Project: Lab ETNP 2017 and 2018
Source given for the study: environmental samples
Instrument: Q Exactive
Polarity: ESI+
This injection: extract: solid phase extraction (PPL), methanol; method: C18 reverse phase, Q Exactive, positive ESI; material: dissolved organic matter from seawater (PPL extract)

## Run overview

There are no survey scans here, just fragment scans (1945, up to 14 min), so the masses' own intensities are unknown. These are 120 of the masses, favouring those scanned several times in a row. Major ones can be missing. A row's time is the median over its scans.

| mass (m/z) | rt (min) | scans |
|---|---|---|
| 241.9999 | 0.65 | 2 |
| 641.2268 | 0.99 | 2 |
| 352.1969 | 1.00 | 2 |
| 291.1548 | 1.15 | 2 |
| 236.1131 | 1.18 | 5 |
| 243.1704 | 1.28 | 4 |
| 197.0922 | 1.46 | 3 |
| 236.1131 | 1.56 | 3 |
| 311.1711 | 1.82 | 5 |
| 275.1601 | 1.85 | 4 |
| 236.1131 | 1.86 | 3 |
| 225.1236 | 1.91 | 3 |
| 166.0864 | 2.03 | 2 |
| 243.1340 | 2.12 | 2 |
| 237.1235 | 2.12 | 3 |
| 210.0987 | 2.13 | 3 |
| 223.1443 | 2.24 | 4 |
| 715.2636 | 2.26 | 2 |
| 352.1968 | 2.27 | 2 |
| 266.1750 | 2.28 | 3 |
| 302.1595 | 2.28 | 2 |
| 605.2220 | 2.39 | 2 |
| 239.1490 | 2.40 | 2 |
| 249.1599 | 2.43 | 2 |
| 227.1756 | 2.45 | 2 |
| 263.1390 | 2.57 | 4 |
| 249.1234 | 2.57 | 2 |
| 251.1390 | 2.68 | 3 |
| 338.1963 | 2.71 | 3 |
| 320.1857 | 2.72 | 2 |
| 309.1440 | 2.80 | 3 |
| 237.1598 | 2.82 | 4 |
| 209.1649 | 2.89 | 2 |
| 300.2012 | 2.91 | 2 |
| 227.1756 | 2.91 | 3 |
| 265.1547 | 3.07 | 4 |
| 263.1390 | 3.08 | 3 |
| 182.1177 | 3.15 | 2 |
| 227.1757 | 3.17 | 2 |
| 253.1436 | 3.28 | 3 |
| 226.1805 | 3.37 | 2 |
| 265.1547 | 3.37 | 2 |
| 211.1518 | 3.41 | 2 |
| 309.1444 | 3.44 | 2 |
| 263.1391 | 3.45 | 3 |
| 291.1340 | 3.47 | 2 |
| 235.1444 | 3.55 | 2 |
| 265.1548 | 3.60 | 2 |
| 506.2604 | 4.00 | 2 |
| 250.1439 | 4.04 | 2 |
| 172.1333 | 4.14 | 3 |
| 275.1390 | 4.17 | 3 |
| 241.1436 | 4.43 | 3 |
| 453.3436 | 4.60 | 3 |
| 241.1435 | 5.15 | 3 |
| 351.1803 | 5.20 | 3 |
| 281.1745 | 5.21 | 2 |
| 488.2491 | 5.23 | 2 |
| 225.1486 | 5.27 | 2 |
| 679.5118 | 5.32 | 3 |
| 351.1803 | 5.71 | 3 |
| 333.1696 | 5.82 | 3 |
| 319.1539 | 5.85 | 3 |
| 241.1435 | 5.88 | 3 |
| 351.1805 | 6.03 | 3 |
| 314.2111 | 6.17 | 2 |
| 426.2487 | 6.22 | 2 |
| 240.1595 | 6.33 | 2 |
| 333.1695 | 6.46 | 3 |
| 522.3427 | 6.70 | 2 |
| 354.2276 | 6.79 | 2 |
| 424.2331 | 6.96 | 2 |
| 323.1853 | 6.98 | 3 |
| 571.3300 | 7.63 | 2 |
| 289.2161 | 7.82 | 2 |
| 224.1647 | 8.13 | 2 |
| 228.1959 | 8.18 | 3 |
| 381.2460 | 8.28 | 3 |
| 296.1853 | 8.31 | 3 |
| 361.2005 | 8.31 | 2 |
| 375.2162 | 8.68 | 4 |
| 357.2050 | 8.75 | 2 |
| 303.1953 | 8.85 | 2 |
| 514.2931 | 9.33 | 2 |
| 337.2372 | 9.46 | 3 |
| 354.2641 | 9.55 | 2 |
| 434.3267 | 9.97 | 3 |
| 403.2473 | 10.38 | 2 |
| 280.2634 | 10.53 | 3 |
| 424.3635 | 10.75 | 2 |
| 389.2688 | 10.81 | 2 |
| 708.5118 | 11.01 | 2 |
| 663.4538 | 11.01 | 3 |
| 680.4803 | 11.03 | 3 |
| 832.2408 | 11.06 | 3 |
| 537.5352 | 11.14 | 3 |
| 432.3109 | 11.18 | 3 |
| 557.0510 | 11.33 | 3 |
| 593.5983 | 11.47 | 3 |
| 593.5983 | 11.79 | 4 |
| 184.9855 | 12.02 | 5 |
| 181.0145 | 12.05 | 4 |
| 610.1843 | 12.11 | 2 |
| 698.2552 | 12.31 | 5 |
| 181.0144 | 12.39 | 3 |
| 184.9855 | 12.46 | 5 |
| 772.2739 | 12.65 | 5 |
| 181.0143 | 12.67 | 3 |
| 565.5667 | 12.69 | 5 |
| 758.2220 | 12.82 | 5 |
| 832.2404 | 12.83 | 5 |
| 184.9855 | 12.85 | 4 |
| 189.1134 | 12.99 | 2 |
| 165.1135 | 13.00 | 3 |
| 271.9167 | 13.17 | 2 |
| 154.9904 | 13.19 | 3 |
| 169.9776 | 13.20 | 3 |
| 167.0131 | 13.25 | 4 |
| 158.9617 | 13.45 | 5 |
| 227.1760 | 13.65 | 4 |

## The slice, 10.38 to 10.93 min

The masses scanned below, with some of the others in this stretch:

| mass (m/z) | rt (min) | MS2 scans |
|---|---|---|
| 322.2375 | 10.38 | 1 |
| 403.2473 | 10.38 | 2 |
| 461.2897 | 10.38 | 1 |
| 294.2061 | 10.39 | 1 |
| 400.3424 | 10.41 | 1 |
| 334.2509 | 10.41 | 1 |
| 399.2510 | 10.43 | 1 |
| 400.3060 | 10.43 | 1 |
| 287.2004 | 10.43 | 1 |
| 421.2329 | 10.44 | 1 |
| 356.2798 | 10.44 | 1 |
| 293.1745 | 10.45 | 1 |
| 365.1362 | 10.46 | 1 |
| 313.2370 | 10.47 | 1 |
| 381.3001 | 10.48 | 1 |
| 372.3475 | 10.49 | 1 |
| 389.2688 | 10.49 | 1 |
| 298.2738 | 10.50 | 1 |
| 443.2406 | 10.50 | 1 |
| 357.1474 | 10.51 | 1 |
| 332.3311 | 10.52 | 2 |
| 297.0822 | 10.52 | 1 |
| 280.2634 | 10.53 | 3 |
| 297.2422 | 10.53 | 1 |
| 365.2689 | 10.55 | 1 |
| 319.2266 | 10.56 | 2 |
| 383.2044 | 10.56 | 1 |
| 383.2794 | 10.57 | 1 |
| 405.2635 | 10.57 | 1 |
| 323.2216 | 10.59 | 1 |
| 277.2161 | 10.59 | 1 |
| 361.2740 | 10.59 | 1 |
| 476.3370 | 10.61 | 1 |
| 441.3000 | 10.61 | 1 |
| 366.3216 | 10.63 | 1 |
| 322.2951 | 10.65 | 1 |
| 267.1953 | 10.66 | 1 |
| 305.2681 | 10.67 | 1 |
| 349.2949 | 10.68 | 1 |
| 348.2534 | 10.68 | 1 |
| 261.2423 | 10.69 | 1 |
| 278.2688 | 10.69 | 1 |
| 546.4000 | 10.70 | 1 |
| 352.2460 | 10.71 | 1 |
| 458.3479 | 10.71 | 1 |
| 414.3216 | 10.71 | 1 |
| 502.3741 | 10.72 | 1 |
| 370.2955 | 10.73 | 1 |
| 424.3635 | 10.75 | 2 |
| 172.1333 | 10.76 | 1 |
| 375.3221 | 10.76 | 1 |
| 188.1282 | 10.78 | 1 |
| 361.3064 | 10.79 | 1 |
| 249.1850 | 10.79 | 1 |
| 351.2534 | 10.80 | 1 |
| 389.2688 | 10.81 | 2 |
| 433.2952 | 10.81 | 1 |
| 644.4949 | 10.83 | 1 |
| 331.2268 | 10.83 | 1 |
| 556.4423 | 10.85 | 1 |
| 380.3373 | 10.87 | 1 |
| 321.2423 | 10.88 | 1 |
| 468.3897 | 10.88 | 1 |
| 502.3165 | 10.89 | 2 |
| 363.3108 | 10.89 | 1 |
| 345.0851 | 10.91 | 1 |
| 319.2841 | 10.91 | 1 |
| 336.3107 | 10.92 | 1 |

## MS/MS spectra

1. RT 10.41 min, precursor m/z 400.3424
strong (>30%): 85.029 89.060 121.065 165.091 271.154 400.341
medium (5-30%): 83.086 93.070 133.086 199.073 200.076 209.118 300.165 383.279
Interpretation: acylcarnitine; CAR 16:0; C23H45NO4; [M+H]+.
Peak formulas, by exact mass: 83.086 C6H11+; 85.029 C4H5O2+; 93.070 C7H9+; 121.065 C8H9O+; 165.091 C10H13O2+; 209.118 C12H17O3+; 400.341 C23H46NO4+ precursor

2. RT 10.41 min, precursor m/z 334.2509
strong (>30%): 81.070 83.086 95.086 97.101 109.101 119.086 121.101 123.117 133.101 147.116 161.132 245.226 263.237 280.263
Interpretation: Small ions: 161.132 C12H17+, 147.116 C11H15+, 123.117 C9H15+, 119.086 C9H11+, 109.101 C8H13+, 97.101 C7H13+, 95.086 C7H11+, 83.086 C6H11+, 81.070 C6H9+. No confident formula. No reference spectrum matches.

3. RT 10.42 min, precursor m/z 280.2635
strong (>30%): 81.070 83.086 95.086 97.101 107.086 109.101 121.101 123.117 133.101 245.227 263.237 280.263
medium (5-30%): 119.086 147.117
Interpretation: The ion is C18H34NO+. Confidence 0.99.
Peak formulas, by exact mass: 81.070 C6H9+ (C12H25NO lost); 83.086 C6H11+ (C12H23NO lost); 95.086 C7H11+ (C11H23NO lost); 97.101 C7H13+ (C11H21NO lost); 107.086 C8H11+ (C10H23NO lost); 109.101 C8H13+ (C10H21NO lost); 119.086 C9H11+; 123.117 C9H15+ (C9H19NO lost); 147.117 C11H15+; 245.227 C18H29+ (H2O + NH3 lost); 263.237 C18H31O+ (NH3 lost); 280.263 C18H34NO+ precursor

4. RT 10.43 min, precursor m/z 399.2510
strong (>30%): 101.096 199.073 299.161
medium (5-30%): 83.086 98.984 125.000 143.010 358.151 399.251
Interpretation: Putatively Tri(butoxyethyl)phosphate (C18H39O7P, [M+H]+): CCCCOCCOP(=O)(OCCOCCCC)OCCOCCCC.
Peak formulas, by exact mass: 83.086 C6H11+; 98.984 H4O4P+; 101.096 C6H13O+ (piece *CCOCCCC); 125.000 C2H6O4P+; 143.010 C2H8O5P+; 199.073 C6H16O5P+; 299.161 C12H28O6P+ (piece *OP(=O)(OCCOCCCC)OCCOCCCC); 399.251 C18H40O7P+ precursor

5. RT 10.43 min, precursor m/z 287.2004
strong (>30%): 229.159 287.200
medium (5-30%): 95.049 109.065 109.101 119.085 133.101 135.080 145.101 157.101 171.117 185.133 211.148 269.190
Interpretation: The ion is C19H27O2+. Confidence 1.00.
Peak formulas, by exact mass: 95.049 C6H7O+ (C13H20O lost); 109.065 C7H9O+ (C12H18O lost); 109.101 C8H13+ (C11H14O2 lost); 119.085 C9H11+ (C10H16O2 lost); 135.080 C9H11O+ (C10H16O lost); 157.101 C12H13+ (C7H14O2 lost); 171.117 C13H15+ (C6H12O2 lost); 185.133 C14H17+ (C5H10O2 lost); 211.148 C16H19+ (C3H8O2 lost); 229.159 C16H21O+ (C3H6O lost); 269.190 C19H25O+ (H2O lost); 287.200 C19H27O2+ precursor

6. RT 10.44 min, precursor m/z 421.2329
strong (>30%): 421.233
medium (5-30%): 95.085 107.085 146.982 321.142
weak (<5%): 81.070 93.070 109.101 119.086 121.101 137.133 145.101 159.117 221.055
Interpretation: Appears at about the same time as scan 4, and together they fit one molecule, C18H39O7P, as [M+H]+ there and [M+Na]+ here. [M+Na]+ of C18H39O7P, probably Tri(butoxyethyl)phosphate, CCCCOCCOP(=O)(OCCOCCCC)OCCOCCCC. Confidence 0.77. Class: Organic phosphoric acids and derivatives.
Peak formulas, by exact mass: 81.070 C6H9+; 93.070 C7H9+; 95.085 C7H11+; 107.085 C8H11+; 109.101 C8H13+; 119.086 C9H11+; 137.133 C10H17+; 146.982 C2H5NaO4P+; 221.055 C6H15NaO5P+; 321.142 C12H27NaO6P+ (C6H12O lost); 421.233 C18H39NaO7P+ precursor
Ranked candidates for C18H39O7P [M+Na]+: Tri(butoxyethyl)phosphate, CCCCOCCOP(=O)(OCCOCCCC)OCCOCCCC (0.81); tris[2-(2-methylpropoxy)ethyl] phosphate, CC(C)COCCOP(=O)(OCCOCC(C)C)OCCOCC(C)C (0.11); other (0.08)

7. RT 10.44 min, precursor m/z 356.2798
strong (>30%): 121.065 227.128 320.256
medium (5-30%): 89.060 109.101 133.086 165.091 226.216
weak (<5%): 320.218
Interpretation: C20H38NO4+; most likely C20H34O4 as [M+NH4]+. No structure assigned. Confidence 0.93.
Peak formulas, by exact mass: 109.101 C8H13+; 121.065 C8H9O+; 165.091 C10H13O2+; 226.216 C14H28NO+ (C6H10O3 lost); 227.128 C12H19O4+ (C8H19N lost)
Ranked candidates for C20H34O4 [M+NH4]+: CC(C)(C)CC(C)(C)c1ccc(OCCOCCOCCO)cc1 (0.49); other (0.51)

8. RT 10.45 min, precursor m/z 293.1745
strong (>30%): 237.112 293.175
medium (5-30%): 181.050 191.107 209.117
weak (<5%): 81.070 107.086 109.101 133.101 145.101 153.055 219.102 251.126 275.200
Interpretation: Ion formula probably C17H25O4+. A better scan would help confirm this. Confidence 0.85.
Peak formulas, by exact mass: 81.070 C6H9+; 107.086 C8H11+ (C9H14O4 lost); 109.101 C8H13+ (C9H12O4 lost); 153.055 C8H9O3+ (C9H16O lost); 181.050 C9H9O4+ (C8H16 lost); 191.107 C12H15O2+ (C5H10O2 lost); 209.117 C12H17O3+ (C5H8O lost); 219.102 C13H15O3+ (C4H10O lost); 237.112 C13H17O4+ (C4H8 lost); 293.175 C17H25O4+ precursor

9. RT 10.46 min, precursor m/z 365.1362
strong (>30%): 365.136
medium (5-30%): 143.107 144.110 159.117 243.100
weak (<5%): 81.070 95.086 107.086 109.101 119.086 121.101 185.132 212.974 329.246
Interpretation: C20H22NaO5+; most likely C20H22O5 as [M+Na]+. No structure assigned. Confidence 0.87.
Peak formulas, by exact mass: 81.070 C6H9+; 95.086 C7H11+; 107.086 C8H11+; 109.101 C8H13+; 119.086 C9H11+; 143.107 C8H15O2+; 185.132 C14H17+ (C6H5NaO5 lost); 243.100 C13H16NaO3+ (C7H6O2 lost); 365.136 C20H22NaO5+ precursor

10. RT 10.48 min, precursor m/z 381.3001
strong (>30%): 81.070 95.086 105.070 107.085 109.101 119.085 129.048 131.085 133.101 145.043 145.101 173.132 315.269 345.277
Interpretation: Ion formula probably C23H41O4+. Confidence 0.57.
Peak formulas, by exact mass: 81.070 C6H9+; 95.086 C7H11+; 105.070 C8H9+; 107.085 C8H11+; 109.101 C8H13+; 119.085 C9H11+; 131.085 C10H11+; 173.132 C13H17+; 315.269 C22H35O+

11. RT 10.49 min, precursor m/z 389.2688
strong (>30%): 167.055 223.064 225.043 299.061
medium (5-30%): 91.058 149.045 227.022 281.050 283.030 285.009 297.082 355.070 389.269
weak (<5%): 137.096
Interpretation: Reads as siloxane background ion. Confidence 0.95.

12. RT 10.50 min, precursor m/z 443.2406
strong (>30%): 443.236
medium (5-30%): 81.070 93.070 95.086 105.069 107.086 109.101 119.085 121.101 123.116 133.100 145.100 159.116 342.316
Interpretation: Small ions: 119.085 C9H11+, 109.101 C8H13+, 107.086 C8H11+, 105.069 C8H9+, 95.086 C7H11+, 93.070 C7H9+, 81.070 C6H9+. No confident formula. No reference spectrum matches.

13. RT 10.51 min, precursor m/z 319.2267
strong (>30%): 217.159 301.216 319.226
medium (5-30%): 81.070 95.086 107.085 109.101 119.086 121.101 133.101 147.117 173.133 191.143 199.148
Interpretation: The ion is C20H31O3+. Confidence 1.00.
Peak formulas, by exact mass: 81.070 C6H9+; 95.086 C7H11+; 107.085 C8H11+; 109.101 C8H13+; 119.086 C9H11+; 147.117 C11H15+ (C9H16O3 lost); 173.133 C13H17+ (C7H14O3 lost); 191.143 C13H19O+ (C7H12O2 lost); 199.148 C15H19+ (C5H12O3 lost); 217.159 C15H21O+ (C5H10O2 lost); 301.216 C20H29O2+ (H2O lost); 319.226 C20H31O3+ precursor

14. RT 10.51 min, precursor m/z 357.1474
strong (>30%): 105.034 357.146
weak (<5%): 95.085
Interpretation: Ranked ion formulas (unconfirmed): C24H21O3+, score 0.15; C16H25N2O5S+, score 0.11. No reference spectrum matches.

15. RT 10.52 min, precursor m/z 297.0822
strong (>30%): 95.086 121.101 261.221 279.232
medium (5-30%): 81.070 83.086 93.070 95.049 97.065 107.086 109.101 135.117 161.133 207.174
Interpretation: Small ions: 97.065 C6H9O+, 95.086 C7H11+, 95.049 C6H7O+, 93.070 C7H9+, 83.086 C6H11+, 81.070 C6H9+. No confident formula. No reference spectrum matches.

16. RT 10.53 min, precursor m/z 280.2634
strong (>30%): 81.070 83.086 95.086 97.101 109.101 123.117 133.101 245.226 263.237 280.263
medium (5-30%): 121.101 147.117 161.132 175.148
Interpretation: The ion is C18H34NO+. Confidence 0.99.
Peak formulas, by exact mass: 81.070 C6H9+ (C12H25NO lost); 83.086 C6H11+ (C12H23NO lost); 95.086 C7H11+ (C11H23NO lost); 97.101 C7H13+ (C11H21NO lost); 109.101 C8H13+ (C10H21NO lost); 123.117 C9H15+ (C9H19NO lost); 147.117 C11H15+; 245.226 C18H29+ (H2O + NH3 lost); 263.237 C18H31O+ (NH3 lost); 280.263 C18H34NO+ precursor

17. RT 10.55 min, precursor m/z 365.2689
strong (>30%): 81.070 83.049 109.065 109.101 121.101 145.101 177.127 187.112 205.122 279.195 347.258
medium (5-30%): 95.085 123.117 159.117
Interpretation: The ion is C22H37O4+. Confidence 0.96.
Peak formulas, by exact mass: 81.070 C6H9+; 83.049 C5H7O+; 95.085 C7H11+; 109.065 C7H9O+; 109.101 C8H13+; 123.117 C9H15+; 177.127 C12H17O+ (C10H20O3 lost); 187.112 C13H15O+; 205.122 C13H17O2+ (C9H20O2 lost); 279.195 C17H27O3+ (C5H10O lost); 347.258 C22H35O3+ (H2O lost)

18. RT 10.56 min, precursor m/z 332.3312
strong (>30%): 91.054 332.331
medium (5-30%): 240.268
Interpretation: Benzyl-dimethyl-tetradecylammonium, CCCCCCCCCCCCCC[N+](C)(C)Cc1ccccc1 or a close isomer (C23H42N, [M]+). Confidence 0.99.
Peak formulas, by exact mass: 91.054 C7H7+; 240.268 C16H34N+ (C7H8 lost); 332.331 C23H42N+ precursor

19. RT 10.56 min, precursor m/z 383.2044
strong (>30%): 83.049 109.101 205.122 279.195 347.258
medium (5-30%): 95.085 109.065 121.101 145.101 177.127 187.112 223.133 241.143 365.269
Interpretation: Tentatively Tributyl citrate, CCCCOC(=O)CC(O)(CC(=O)OCCCC)C(=O)OCCCC (C18H32O7, [M+Na]+). A better scan would help confirm this. Confidence 0.60.
Peak formulas, by exact mass: 83.049 C5H7O+; 95.085 C7H11+; 109.065 C7H9O+; 109.101 C8H13+; 177.127 C12H17O+; 187.112 C13H15O+; 205.122 C13H17O2+; 223.133 C13H19O3+; 241.143 C13H21O4+ (C5H11NaO3 lost); 279.195 C17H27O3+
Ranked candidates for C18H32O7 [M+Na]+: Tributyl citrate, CCCCOC(=O)CC(O)(CC(=O)OCCCC)C(=O)OCCCC (0.60); other (0.40)

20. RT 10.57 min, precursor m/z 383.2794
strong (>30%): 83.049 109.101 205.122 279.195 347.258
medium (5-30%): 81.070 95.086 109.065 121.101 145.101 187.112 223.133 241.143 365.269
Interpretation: The ion is C22H39O5+. Confidence 1.00.
Peak formulas, by exact mass: 81.070 C6H9+; 83.049 C5H7O+; 95.086 C7H11+; 109.065 C7H9O+; 109.101 C8H13+; 187.112 C13H15O+; 205.122 C13H17O2+; 223.133 C13H19O3+ (C9H20O2 lost); 241.143 C13H21O4+ (C9H18O lost); 279.195 C17H27O3+ (C5H12O2 lost); 347.258 C22H35O3+ (2 H2O lost); 365.269 C22H37O4+ (H2O lost)

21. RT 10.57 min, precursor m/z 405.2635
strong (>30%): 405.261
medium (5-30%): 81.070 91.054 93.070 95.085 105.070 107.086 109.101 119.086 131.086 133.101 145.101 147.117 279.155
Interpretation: Small ions: 147.117 C11H15+, 131.086 C10H11+, 119.086 C9H11+, 109.101 C8H13+, 107.086 C8H11+, 105.070 C8H9+, 95.085 C7H11+, 93.070 C7H9+, 91.054 C7H7+, 81.070 C6H9+. Commonly read as 91.054 (benzyl or tropylium), though other structures fit. No confident formula. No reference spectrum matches.

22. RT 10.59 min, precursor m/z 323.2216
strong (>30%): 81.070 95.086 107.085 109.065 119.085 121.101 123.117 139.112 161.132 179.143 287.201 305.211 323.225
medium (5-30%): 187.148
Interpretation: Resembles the [M+H-2H2O]+ spectrum of FA 18:2;O3 (m/z 293.2111); the precursor differs by +CH2O. (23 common, 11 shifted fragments) Ion formula C19H31O4+. Treat the relationship as a lead only.
Peak formulas, by exact mass: 81.070 C6H9+; 95.086 C7H11+; 107.085 C8H11+; 109.065 C7H9O+; 119.085 C9H11+; 123.117 C9H15+; 139.112 C9H15O+ (C10H16O3 lost); 161.132 C12H17+ (C7H14O4 lost); 179.143 C12H19O+ (C7H12O3 lost); 287.201 C19H27O2+ (2 H2O lost); 305.211 C19H29O3+ (H2O lost); 323.225 C19H31O4+ precursor

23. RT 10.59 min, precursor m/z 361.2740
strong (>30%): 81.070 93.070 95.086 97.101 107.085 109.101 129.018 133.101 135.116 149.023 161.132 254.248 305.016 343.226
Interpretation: C23H37O3+; most likely C23H36O3 as [M+H]+. No structure assigned. Confidence 0.77.
Peak formulas, by exact mass: 81.070 C6H9+; 93.070 C7H9+; 95.086 C7H11+; 97.101 C7H13+; 107.085 C8H11+; 109.101 C8H13+; 135.116 C10H15+; 149.023 C8H5O3+; 161.132 C12H17+
Ranked candidates for C23H36O3 [M+H]+: Drostanolone propionate, CCC(=O)OC1CCC2C3CCC4CC(=O)C(C)CC4(C)C3CCC12C (0.16); 3alpha-Acetyloxy-5alpha-pregnan-20-one, CC(=O)OC1CCC2(C)C(CCC3C2CCC2(C)C(C(C)=O)CCC32)C1 (0.06); CC(=O)OC1CCC2(C)C(CCC3C4CCC(CC=O)C4(C)CCC32)C1 (0.04); CC(CC(=O)O)C1CCC2C3CC=C4CC(O)CCC4(C)C3CCC12C (0.04); other (0.70)

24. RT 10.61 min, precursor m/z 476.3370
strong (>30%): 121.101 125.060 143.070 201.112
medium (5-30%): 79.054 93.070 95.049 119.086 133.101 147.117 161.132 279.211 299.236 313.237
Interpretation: The ion is C28H46NO5+. Confidence 1.00.
Peak formulas, by exact mass: 79.054 C6H7+; 93.070 C7H9+; 95.049 C6H7O+; 119.086 C9H11+; 125.060 C7H9O2+; 143.070 C7H11O3+; 147.117 C11H15+; 161.132 C12H17+; 201.112 C10H17O4+; 299.236 C21H31O+ (C7H15NO4 lost); 313.237 C18H33O4+ (C10H13NO lost)

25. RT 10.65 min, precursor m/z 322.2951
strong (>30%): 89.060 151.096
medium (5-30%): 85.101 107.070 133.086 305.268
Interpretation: [M+NH4]+ of C17H36O4; a weak lead is 2-[2-(2-undecoxyethoxy)ethoxy]ethanol, CCCCCCCCCCCOCCOCCOCCO or something close to it. Confidence 0.69. Class: Organooxygen compounds.
Peak formulas, by exact mass: 85.101 C6H13+; 107.070 C4H11O3+; 151.096 C6H15O4+ (C11H25N lost); 305.268 C17H37O4+ (NH3 lost)

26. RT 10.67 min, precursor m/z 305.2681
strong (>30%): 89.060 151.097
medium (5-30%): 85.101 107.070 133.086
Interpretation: Elutes with scan 25, and together they fit one molecule, C17H36O4, as [M+NH4]+ there and [M+H]+ here. Likely 2-[2-(2-undecoxyethoxy)ethoxy]ethanol, CCCCCCCCCCCOCCOCCOCCO or a close isomer (C17H36O4, [M+H]+). Confidence 0.71. Class: Organooxygen compounds.
Peak formulas, by exact mass: 85.101 C6H13+; 107.070 C4H11O3+ (C13H26O lost); 151.097 C6H15O4+ (C11H22 lost)

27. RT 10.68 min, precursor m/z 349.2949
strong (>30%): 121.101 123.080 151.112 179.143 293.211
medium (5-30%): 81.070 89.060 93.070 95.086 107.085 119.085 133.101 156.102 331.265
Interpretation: C19H41O5+; most likely C19H40O5 as [M+H]+. No structure assigned. A better scan would help confirm this. Confidence 0.92.
Peak formulas, by exact mass: 81.070 C6H9+; 93.070 C7H9+; 95.086 C7H11+; 107.085 C8H11+; 119.085 C9H11+; 123.080 C8H11O+; 151.112 C10H15O+; 179.143 C12H19O+
Ranked candidates for C19H40O5 [M+H]+: 2-[2-[2-(2-undecoxyethoxy)ethoxy]ethoxy]ethanol, CCCCCCCCCCCOCCOCCOCCOCCO (0.42); other (0.58)

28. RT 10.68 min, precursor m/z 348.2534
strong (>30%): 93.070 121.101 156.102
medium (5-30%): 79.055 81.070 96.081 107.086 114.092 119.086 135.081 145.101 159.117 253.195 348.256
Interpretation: The ion is C21H34NO3+. Confidence 1.00.
Peak formulas, by exact mass: 79.055 C6H7+; 81.070 C6H9+; 93.070 C7H9+; 96.081 C6H10N+; 107.086 C8H11+; 114.092 C6H12NO+; 119.086 C9H11+; 135.081 C9H11O+; 156.102 C8H14NO2+ (C13H20O lost); 253.195 C19H25+; 348.256 C21H34NO3+ precursor

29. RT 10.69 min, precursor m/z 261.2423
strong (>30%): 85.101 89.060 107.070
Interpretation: Likely 2-(2-undecoxyethoxy)ethanol, CCCCCCCCCCCOCCOCCO or a close isomer (C15H32O3, [M+H]+). Confidence 0.72.
Peak formulas, by exact mass: 85.101 C6H13+ (C9H20O3 lost); 107.070 C4H11O3+ (C11H22 lost)

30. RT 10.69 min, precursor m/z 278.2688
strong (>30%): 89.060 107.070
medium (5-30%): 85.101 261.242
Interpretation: Appears at about the same time as scan 29, and the two masses fit one molecule, C15H32O3, as [M+H]+ there and [M+NH4]+ here. So this ion is probably C15H36NO3+.
Peak formulas, by exact mass: 85.101 C6H13+; 107.070 C4H11O3+ (C11H25N lost); 261.242 C15H33O3+ (NH3 lost)
Ranked candidates for C15H32O3 [M+NH4]+: 2-(2-undecoxyethoxy)ethanol, CCCCCCCCCCCOCCOCCO (0.40); 2-[2-(9-methyldecoxy)ethoxy]ethanol, CC(C)CCCCCCCCOCCOCCO (0.05); other (0.55)

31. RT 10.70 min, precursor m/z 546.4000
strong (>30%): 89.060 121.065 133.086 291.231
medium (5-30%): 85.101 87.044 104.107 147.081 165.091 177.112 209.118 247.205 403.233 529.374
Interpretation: The ion is C29H56NO8+. Confidence 1.00.
Peak formulas, by exact mass: 85.101 C6H13+; 87.044 C4H7O2+; 121.065 C8H9O+; 147.081 C10H11O+; 165.091 C10H13O2+; 209.118 C12H17O3+; 247.205 C17H27O+; 291.231 C19H31O2+; 403.233 C20H35O8+ (C9H21N lost); 529.374 C29H53O8+ (NH3 lost)

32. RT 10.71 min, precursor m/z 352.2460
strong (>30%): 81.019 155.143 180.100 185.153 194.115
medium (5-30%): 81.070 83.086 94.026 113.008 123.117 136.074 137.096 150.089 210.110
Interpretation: C18H35NNaO4+; most likely C18H35NO4 as [M+Na]+. No structure assigned. Confidence 0.71.
Peak formulas, by exact mass: 81.070 C6H9+; 83.086 C6H11+; 94.026 C3H5NNaO+; 123.117 C9H15+; 136.074 C6H11NNaO+; 137.096 C9H13O+; 150.089 C7H13NNaO+; 155.143 C10H19O+ (C8H16NNaO3 lost); 180.100 C8H15NNaO2+ (C10H20O2 lost); 185.153 C11H21O2+ (C7H14NNaO2 lost); 194.115 C9H17NNaO2+ (C9H18O2 lost); 210.110 C9H17NNaO3+ (C9H18O lost)
Ranked candidates for C18H35NO4 [M+Na]+: CCCCCCCCC1OOC(CCCCCCCC(N)=O)O1 (in silico) (0.19); other (0.81)

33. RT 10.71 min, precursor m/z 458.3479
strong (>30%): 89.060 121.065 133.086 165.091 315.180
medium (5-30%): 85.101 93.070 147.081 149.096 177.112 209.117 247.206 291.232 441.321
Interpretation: C25H48NO6+; most likely C25H44O6 as [M+NH4]+. No structure assigned. Confidence 1.00.
Peak formulas, by exact mass: 85.101 C6H13+; 93.070 C7H9+; 121.065 C8H9O+; 147.081 C10H11O+; 149.096 C10H13O+; 165.091 C10H13O2+; 209.117 C12H17O3+; 247.206 C17H27O+; 315.180 C16H27O6+ (C9H21N lost); 441.321 C25H45O6+ (NH3 lost)
Ranked candidates for C25H44O6 [M+NH4]+: CCCCCCC(C)(C)c1ccc(OCCOCCOCCOCCOCCO)cc1 (0.28); CCCCCCCCCc1ccc(OCCOCCOCCOCCOCCO)cc1 (0.14); other (0.58)

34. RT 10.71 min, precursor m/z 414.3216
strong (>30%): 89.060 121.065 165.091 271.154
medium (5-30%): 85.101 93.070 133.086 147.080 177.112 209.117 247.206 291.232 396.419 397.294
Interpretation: C23H44NO5+; most likely C23H40O5 as [M+NH4]+. No structure assigned. Confidence 1.00.
Peak formulas, by exact mass: 85.101 C6H13+; 93.070 C7H9+; 121.065 C8H9O+; 147.080 C10H11O+; 165.091 C10H13O2+; 209.117 C12H17O3+; 271.154 C14H23O5+ (C9H21N lost); 397.294 C23H41O5+ (NH3 lost)

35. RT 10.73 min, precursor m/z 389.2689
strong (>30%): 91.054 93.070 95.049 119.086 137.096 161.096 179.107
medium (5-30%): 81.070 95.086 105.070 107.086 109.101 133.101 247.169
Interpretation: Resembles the [M+H]+ spectrum of 5-[2-(furan-3-yl)ethyl]-8-hydroxy-5,6,8a-trimethyl-3,4,4a,6,7,8-hexahydronaphthalene-1-carboxylic acid (CC1CC(O)C2(C)C(C(=O)O)=CCCC2C1(C)CCc1ccoc1, m/z 333.2060); the precursor differs by +C4H8. 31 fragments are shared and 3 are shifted. That gives C24H36O4 ([M+H]+). The formula is firmer than the structure.
Peak formulas, by exact mass: 81.070 C6H9+; 91.054 C7H7+; 93.070 C7H9+; 95.049 C6H7O+; 95.086 C7H11+; 105.070 C8H9+; 107.086 C8H11+; 109.101 C8H13+; 119.086 C9H11+; 137.096 C9H13O+; 161.096 C11H13O+

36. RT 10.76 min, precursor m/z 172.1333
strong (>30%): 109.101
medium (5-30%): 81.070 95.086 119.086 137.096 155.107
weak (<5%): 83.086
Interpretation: The ion is C9H18NO2+. Confidence 1.00.
Peak formulas, by exact mass: 81.070 C6H9+ (C3H9NO2 lost); 83.086 C6H11+ (C3H7NO2 lost); 95.086 C7H11+ (C2H7NO2 lost); 109.101 C8H13+ (CH5NO2 lost); 119.086 C9H11+ (2 H2O + NH3 lost); 137.096 C9H13O+ (H2O + NH3 lost); 155.107 C9H15O2+ (NH3 lost)

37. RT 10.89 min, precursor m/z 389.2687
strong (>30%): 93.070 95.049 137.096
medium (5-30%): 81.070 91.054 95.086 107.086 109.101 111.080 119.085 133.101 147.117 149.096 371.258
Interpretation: The ion is C24H37O4+. Confidence 1.00.
Peak formulas, by exact mass: 81.070 C6H9+; 91.054 C7H7+; 93.070 C7H9+; 95.049 C6H7O+; 95.086 C7H11+; 107.086 C8H11+; 109.101 C8H13+; 111.080 C7H11O+; 119.085 C9H11+; 137.096 C9H13O+; 147.117 C11H15+; 149.096 C10H13O+; 371.258 C24H35O3+ (H2O lost)

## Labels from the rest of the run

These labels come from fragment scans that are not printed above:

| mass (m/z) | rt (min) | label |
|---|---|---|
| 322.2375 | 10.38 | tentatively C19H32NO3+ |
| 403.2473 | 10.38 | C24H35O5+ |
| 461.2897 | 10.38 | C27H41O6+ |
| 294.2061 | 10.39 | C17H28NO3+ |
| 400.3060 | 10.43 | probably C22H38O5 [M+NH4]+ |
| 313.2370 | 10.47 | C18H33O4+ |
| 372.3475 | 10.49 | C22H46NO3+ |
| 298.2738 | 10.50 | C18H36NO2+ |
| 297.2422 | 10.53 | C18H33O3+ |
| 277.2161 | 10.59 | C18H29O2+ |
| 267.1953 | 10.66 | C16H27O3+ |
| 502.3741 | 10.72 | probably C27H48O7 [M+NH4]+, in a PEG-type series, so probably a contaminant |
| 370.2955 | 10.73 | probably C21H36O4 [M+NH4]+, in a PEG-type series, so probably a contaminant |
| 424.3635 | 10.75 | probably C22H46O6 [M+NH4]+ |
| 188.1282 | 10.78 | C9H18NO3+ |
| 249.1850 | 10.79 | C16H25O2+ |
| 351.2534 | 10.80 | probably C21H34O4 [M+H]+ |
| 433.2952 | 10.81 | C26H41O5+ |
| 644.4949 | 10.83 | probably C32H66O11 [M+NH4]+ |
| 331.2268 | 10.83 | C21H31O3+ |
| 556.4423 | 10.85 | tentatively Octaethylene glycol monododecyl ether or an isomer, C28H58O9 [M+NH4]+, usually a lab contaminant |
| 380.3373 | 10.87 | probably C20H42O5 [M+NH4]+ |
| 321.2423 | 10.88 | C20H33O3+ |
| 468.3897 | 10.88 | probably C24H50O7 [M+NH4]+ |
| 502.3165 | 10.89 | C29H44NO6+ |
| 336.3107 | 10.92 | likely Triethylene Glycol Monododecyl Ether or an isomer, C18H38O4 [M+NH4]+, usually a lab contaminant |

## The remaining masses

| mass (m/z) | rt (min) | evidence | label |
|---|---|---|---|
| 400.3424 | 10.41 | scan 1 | CAR 16:0, C23H45NO4 [M+H]+ |
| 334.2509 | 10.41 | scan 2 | unknown |
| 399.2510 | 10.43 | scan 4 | putatively Tri(butoxyethyl)phosphate, C18H39O7P [M+H]+, usually a lab contaminant |
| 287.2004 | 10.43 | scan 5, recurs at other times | C19H27O2+ (perhaps background, or a peak's tail) |
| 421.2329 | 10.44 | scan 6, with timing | probably [M+Na]+ of the molecule that gives 399.2510 (putatively Tri(butoxyethyl)phosphate), usually a lab contaminant |
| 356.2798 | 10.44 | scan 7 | probably C20H34O4 [M+NH4]+ |
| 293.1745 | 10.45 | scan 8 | tentatively C17H25O4+ |
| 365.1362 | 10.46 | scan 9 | probably C20H22O5 [M+Na]+ |
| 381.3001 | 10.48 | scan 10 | tentatively C23H41O4+ |
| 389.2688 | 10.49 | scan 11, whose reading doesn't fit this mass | unknown |
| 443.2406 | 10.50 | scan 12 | unknown |
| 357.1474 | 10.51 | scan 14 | unknown |
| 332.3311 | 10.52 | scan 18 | Benzyl-dimethyl-tetradecylammonium or an isomer, C23H42N [M]+, usually a lab contaminant |
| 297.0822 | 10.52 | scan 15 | unknown |
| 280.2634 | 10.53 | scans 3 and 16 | C18H34NO+ |
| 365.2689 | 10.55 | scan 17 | C22H37O4+ |
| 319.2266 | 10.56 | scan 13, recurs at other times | C20H31O3+ (perhaps background, or a peak's tail) |
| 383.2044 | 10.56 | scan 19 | tentatively Tributyl citrate, C18H32O7 [M+Na]+, usually a lab contaminant |
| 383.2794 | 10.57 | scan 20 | C22H39O5+ |
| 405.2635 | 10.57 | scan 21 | unknown |
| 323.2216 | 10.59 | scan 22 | C19H31O4+ |
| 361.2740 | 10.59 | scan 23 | probably C23H36O3 [M+H]+ |
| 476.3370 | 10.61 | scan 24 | C28H46NO5+ |
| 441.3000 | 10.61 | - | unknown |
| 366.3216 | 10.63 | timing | probably [M+NH4]+ of the molecule that gives 349.2949 (C19H40O5) |
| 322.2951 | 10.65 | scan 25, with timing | probably [M+NH4]+ of the molecule that gives 305.2681 (likely 2-[2-(2-undecoxyethoxy)ethoxy]ethanol or an isomer), usually a lab contaminant |
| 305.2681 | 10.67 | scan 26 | likely 2-[2-(2-undecoxyethoxy)ethoxy]ethanol or an isomer, C17H36O4 [M+H]+, usually a lab contaminant |
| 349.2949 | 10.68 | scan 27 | probably C19H40O5 [M+H]+ |
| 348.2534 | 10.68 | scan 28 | C21H34NO3+ |
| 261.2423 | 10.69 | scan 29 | likely 2-(2-undecoxyethoxy)ethanol or an isomer, C15H32O3 [M+H]+, usually a lab contaminant |
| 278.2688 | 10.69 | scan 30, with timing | probably [M+NH4]+ of the molecule that gives 261.2423 (likely 2-(2-undecoxyethoxy)ethanol or an isomer), usually a lab contaminant |
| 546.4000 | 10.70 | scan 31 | C29H56NO8+, in a PEG-type series, so probably a contaminant |
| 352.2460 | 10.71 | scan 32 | probably C18H35NO4 [M+Na]+ |
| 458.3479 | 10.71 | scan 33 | probably C25H44O6 [M+NH4]+, in a PEG-type series, so probably a contaminant |
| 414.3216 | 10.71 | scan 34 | probably C23H40O5 [M+NH4]+, in a PEG-type series, so probably a contaminant |
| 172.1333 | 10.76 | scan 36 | C9H18NO2+ |
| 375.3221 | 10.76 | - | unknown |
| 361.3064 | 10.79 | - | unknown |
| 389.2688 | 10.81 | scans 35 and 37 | probably C24H36O4 [M+H]+ |
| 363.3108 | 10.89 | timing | probably [M+H]+ of the molecule that gives 380.3373 (C20H42O5) |
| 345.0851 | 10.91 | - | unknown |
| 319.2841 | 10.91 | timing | probably [M+H]+ of the molecule that gives 336.3107 (likely Triethylene Glycol Monododecyl Ether or an isomer), usually a lab contaminant |

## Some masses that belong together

- At 10.43 min, 2 masses probably come from one molecule, putatively Tri(butoxyethyl)phosphate (C18H39O7P), usually a lab contaminant: 399.2510 [M+H]+ and 421.2329 [M+Na]+.
- At 10.67 min, 2 masses probably come from one molecule, likely 2-[2-(2-undecoxyethoxy)ethoxy]ethanol or an isomer (C17H36O4), usually a lab contaminant: 305.2681 [M+H]+ and 322.2951 [M+NH4]+.
- At 10.68 min, 2 masses probably come from one molecule, C19H40O5: 349.2949 [M+H]+ and 366.3216 [M+NH4]+.
- At 10.69 min, 2 masses probably come from one molecule, likely 2-(2-undecoxyethoxy)ethanol or an isomer (C15H32O3), usually a lab contaminant: 261.2423 [M+H]+ and 278.2688 [M+NH4]+.
- At 10.87 min, 2 masses probably come from one molecule, C20H42O5: 380.3373 [M+NH4]+ and 363.3108 [M+H]+.
- At 10.92 min, 2 masses probably come from one molecule, likely Triethylene Glycol Monododecyl Ether or an isomer (C18H38O4), usually a lab contaminant: 336.3107 [M+NH4]+ and 319.2841 [M+H]+.